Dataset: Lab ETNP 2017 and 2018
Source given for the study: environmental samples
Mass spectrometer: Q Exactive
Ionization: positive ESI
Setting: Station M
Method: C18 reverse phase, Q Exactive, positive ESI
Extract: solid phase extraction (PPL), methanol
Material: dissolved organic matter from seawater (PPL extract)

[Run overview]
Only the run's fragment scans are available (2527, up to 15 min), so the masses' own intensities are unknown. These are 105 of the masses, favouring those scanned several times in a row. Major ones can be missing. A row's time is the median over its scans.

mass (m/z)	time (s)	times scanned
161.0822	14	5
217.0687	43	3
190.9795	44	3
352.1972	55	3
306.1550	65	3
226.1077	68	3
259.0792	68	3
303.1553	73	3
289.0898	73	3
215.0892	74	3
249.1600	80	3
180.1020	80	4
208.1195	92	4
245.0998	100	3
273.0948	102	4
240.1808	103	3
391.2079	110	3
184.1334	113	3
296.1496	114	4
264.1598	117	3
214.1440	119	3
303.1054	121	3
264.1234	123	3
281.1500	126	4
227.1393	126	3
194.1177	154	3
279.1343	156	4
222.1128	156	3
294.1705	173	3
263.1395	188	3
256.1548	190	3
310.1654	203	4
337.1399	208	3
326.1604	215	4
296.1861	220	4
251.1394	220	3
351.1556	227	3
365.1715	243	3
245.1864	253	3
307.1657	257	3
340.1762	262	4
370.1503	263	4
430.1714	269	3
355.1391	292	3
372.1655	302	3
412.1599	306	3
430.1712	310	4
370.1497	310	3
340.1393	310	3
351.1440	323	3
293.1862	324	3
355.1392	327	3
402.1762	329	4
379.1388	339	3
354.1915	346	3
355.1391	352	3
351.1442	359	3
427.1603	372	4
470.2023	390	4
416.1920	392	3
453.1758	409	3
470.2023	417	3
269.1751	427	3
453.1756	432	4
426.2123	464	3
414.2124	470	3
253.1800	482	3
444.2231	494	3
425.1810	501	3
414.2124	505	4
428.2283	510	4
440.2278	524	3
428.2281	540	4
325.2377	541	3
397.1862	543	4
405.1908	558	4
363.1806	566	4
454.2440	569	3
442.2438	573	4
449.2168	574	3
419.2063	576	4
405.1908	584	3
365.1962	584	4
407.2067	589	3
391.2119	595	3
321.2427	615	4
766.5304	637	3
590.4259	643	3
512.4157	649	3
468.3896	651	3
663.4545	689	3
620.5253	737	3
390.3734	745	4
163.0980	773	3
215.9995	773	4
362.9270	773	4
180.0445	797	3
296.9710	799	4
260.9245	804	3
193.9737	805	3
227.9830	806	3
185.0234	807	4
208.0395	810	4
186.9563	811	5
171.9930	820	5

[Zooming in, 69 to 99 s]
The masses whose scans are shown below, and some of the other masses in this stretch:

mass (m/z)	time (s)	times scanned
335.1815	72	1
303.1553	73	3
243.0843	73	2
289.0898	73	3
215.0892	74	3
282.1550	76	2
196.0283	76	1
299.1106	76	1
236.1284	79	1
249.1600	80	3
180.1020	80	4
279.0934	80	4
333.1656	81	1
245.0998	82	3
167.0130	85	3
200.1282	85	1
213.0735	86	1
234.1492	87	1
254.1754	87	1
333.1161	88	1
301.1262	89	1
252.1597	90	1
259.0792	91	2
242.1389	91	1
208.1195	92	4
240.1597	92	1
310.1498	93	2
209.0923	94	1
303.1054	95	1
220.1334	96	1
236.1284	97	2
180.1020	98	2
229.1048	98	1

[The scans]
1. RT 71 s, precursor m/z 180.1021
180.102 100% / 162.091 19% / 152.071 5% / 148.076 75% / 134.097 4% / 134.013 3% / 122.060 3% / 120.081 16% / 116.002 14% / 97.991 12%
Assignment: Likely formula C10H13NO2 ([M+H]+, ion C10H14NO2+). (p = 0.75).
Annotated peaks:
  120.081: C8H10N+
  134.097: C9H12N+
  148.076: C9H10NO+
  152.071: C8H10NO2+
  162.091: C10H12NO+
  180.102: precursor

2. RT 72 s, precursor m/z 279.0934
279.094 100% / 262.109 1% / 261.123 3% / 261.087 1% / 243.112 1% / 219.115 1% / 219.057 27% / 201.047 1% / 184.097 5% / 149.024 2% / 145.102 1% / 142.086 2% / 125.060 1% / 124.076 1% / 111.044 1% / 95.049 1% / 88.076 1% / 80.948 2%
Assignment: Best ion formula, uncertain: C18H16OP+.

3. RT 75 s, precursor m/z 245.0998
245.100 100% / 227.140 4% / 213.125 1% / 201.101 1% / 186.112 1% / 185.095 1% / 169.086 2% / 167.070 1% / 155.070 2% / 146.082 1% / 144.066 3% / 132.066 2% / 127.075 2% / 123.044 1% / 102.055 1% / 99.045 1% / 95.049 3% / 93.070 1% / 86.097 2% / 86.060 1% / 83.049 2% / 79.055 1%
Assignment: Fragments with one fitting formula: 102.055 C4H8NO2+, 95.049 C6H7O+, 93.070 C7H9+, 86.097 C5H12N+, 86.060 C4H8NO+, 83.049 C5H7O+, 79.055 C6H7+. Commonly read as 86.097 (leucine or isoleucine immonium), though other structures fit.

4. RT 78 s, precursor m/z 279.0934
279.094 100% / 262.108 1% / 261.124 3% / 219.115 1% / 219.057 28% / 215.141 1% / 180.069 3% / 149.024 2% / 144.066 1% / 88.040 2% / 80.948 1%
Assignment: Best ion formula, uncertain: C18H16OP+.

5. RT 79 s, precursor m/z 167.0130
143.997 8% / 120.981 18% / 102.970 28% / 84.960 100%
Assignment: Likely inorganic or metal-containing ion. (p = 0.80)

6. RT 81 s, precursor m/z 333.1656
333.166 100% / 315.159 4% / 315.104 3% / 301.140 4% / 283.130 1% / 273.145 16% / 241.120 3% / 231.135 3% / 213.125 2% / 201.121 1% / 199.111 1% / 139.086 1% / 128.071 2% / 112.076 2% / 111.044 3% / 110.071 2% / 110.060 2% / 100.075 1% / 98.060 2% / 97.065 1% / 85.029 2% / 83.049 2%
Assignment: Best ion formula, uncertain: C14H25N2O7+. (p = 0.71).
Annotated peaks:
  83.049: C5H7O+
  85.029: C4H5O2+
  97.065: C6H9O+
  98.060: C5H8NO+
  100.075: C5H10NO+
  110.060: C6H8NO+
  111.044: C6H7O2+
  112.076: C6H10NO+
  128.071: C6H10NO2+
  139.086: C7H11N2O+
  231.135: C10H19N2O4+
  273.145: C12H21N2O5+
  301.140: C13H21N2O6+
  333.166: precursor

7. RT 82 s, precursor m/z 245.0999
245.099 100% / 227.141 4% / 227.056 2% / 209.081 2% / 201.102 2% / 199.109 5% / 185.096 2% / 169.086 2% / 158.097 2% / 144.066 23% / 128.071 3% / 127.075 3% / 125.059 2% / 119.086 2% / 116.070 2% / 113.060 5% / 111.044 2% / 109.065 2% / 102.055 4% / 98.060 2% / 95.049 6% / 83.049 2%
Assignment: Best ion formula, uncertain: C9H18NaO6+. This scan alone may not settle the call.

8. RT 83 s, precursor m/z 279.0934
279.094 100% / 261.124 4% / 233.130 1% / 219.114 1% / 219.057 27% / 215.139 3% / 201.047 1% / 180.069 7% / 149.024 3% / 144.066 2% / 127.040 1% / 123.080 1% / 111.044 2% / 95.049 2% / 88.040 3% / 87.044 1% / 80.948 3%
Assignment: Best ion formula, uncertain: C18H16OP+. This scan alone may not settle the call.

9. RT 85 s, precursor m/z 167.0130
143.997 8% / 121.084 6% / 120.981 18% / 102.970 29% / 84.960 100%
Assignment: Likely inorganic or metal-containing ion. (p = 0.80)

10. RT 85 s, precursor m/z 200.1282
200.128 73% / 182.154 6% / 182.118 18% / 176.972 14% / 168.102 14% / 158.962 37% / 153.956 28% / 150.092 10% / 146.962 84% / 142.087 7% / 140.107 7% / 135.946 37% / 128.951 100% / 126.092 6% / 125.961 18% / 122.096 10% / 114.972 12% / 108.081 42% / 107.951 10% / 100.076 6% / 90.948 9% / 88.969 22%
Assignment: Likely inorganic or metal-containing ion. (p = 0.80)

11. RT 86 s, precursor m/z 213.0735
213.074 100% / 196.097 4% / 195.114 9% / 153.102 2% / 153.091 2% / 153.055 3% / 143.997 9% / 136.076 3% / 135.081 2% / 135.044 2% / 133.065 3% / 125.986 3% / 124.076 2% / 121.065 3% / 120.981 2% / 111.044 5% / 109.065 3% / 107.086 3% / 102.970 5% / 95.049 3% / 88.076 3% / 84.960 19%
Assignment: Best ion formula, uncertain: C8H14NaO5+. The call may need more than this one scan.

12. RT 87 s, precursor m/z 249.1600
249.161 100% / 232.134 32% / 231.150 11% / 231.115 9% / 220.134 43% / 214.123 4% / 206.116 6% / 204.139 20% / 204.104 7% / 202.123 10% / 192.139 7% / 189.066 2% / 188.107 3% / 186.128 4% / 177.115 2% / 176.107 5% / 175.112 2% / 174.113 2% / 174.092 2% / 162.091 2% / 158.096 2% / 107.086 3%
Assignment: The ion is C14H21N2O2+. (p = 0.97).
Annotated peaks:
  107.086: C8H11+
  158.096: C11H12N+
  162.091: C10H12NO+
  174.092: C11H12NO+
  175.112: C12H15O+
  176.107: C11H14NO+
  186.128: C13H16N+
  188.107: C12H14NO+
  192.139: C12H18NO+
  202.123: C13H16NO+
  204.139: C13H18NO+
  214.123: C14H16NO+
  220.134: C13H18NO2+
  231.150: C14H19N2O+
  232.134: C14H18NO2+
  249.161: precursor

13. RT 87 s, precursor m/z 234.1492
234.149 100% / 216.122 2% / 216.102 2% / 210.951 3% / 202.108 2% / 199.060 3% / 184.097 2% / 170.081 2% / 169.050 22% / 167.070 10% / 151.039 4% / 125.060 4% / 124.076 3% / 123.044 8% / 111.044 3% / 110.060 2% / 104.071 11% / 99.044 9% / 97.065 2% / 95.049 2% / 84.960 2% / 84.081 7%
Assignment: Best ion formula, uncertain: C14H20NO2+. (p = 0.85).
Annotated peaks:
  84.081: C5H10N+
  95.049: C6H7O+
  97.065: C6H9O+
  99.044: C5H7O2+
  104.071: C4H10NO2+
  110.060: C6H8NO+
  111.044: C6H7O2+
  123.044: C7H7O2+
  124.076: C7H10NO+
  125.060: C7H9O2+
  234.149: precursor

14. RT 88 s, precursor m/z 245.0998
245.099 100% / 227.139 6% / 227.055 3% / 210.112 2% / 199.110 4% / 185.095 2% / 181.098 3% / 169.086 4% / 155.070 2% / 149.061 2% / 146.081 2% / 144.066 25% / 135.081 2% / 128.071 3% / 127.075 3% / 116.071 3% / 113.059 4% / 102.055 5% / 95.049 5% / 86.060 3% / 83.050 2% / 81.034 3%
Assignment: Best ion formula, uncertain: C9H18NaO6+. This scan alone may not settle the call.

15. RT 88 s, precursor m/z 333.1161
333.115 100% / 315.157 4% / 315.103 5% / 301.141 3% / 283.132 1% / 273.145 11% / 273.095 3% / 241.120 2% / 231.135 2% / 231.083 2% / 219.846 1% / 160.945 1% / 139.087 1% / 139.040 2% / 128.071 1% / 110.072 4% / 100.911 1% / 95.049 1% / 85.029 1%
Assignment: Best ion formula, uncertain: C12H22NaO9+. This scan alone may not settle the call.

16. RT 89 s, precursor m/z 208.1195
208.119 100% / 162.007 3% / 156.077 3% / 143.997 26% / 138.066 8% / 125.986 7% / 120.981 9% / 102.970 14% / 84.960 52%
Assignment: Best ion formula, uncertain: C9H14N5O+. The call may need more than this one scan.

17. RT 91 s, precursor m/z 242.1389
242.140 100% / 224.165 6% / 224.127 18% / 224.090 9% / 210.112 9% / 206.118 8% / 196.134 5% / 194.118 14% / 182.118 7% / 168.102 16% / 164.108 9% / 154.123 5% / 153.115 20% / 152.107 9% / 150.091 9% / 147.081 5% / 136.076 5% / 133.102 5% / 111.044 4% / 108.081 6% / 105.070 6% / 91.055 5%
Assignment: Likely formula C12H19NO4 ([M+H]+, ion C12H20NO4+). (p = 0.83).
Annotated peaks:
  91.055: C7H7+
  105.070: C8H9+
  108.081: C7H10N+
  111.044: C6H7O2+
  133.102: C10H13+
  136.076: C8H10NO+
  147.081: C10H11O+
  150.091: C9H12NO+
  152.107: C9H14NO+
  154.123: C9H16NO+
  164.108: C10H14NO+
  168.102: C9H14NO2+
  182.118: C10H16NO2+
  194.118: C11H16NO2+
  196.134: C11H18NO2+
  206.118: C12H16NO2+
  210.112: C11H16NO3+
  242.140: precursor

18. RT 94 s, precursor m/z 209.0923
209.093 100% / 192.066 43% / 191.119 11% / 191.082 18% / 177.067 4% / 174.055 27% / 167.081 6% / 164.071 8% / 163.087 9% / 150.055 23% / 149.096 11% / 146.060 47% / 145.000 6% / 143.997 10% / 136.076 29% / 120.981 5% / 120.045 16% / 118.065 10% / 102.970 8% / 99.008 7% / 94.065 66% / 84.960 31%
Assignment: Level 3: C10H12N2O3 | [M+H]+ | Kynurenine or isomer | Nc1ccccc1C(=O)CC(N)C(=O)O.
Annotated peaks:
  94.065: C6H8N+
  99.008: C4H3O3+
  118.065: C8H8N+
  120.045: C7H6NO+
  136.076: C8H10NO+
  146.060: C9H8NO+
  150.055: C8H8NO2+
  163.087: C9H11N2O+
  164.071: C9H10NO2+
  174.055: C10H8NO2+
  192.066: C10H10NO3+
  209.093: precursor

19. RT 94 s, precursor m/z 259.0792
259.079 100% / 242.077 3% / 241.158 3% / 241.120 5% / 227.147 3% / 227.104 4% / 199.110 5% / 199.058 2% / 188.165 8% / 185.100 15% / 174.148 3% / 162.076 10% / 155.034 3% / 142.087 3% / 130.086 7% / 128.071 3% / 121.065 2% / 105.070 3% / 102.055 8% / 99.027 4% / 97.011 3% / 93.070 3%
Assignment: Precursor loses C2H4O2 to 199.058. Fragments with one fitting formula: 128.071 C6H10NO2+, 121.065 C8H9O+, 105.070 C8H9+, 102.055 C4H8NO2+, 93.070 C7H9+.

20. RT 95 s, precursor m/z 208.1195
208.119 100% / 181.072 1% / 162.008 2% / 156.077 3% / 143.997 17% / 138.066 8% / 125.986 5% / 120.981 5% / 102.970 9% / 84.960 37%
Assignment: Best ion formula, uncertain: C9H14N5O+. The call may need more than this one scan.

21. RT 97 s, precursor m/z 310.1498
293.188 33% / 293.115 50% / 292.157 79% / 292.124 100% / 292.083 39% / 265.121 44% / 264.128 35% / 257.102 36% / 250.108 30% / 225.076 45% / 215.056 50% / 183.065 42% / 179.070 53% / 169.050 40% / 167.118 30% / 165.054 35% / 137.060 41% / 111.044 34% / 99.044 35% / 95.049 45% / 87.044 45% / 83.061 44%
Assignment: Fragments with one fitting formula: 167.118 C9H15N2O+, 99.044 C5H7O2+, 95.049 C6H7O+, 87.044 C4H7O2+, 83.061 C4H7N2+.

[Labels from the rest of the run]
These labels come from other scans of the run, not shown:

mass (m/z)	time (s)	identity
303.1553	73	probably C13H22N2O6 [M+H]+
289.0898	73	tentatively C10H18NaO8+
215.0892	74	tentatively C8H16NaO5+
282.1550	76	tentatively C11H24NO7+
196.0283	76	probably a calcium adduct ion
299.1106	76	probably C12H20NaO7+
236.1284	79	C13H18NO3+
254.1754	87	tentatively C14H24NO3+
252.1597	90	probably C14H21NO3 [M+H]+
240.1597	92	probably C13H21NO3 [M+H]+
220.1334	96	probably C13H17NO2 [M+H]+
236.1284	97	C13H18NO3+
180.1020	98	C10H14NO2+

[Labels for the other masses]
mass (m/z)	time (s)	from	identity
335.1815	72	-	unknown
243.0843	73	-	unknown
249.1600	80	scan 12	C14H21N2O2+
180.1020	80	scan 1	probably C10H13NO2 [M+H]+
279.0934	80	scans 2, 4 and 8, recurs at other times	tentatively C18H16OP+ (perhaps background, or a peak's tail)
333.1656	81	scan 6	tentatively C14H25N2O7+
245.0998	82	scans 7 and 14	tentatively C9H18NaO6+
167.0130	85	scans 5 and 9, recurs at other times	probably an inorganic or metal-containing ion (perhaps background, or a peak's tail)
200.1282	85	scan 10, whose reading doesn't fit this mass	unknown
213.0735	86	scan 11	tentatively C8H14NaO5+
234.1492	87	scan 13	tentatively C14H20NO2+
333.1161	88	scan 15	tentatively C12H22NaO9+
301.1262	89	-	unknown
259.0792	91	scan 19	unknown
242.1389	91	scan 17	probably C12H19NO4 [M+H]+
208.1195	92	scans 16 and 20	tentatively C9H14N5O+
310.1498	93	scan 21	unknown
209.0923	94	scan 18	tentatively Kynurenine or an isomer, C10H12N2O3 [M+H]+
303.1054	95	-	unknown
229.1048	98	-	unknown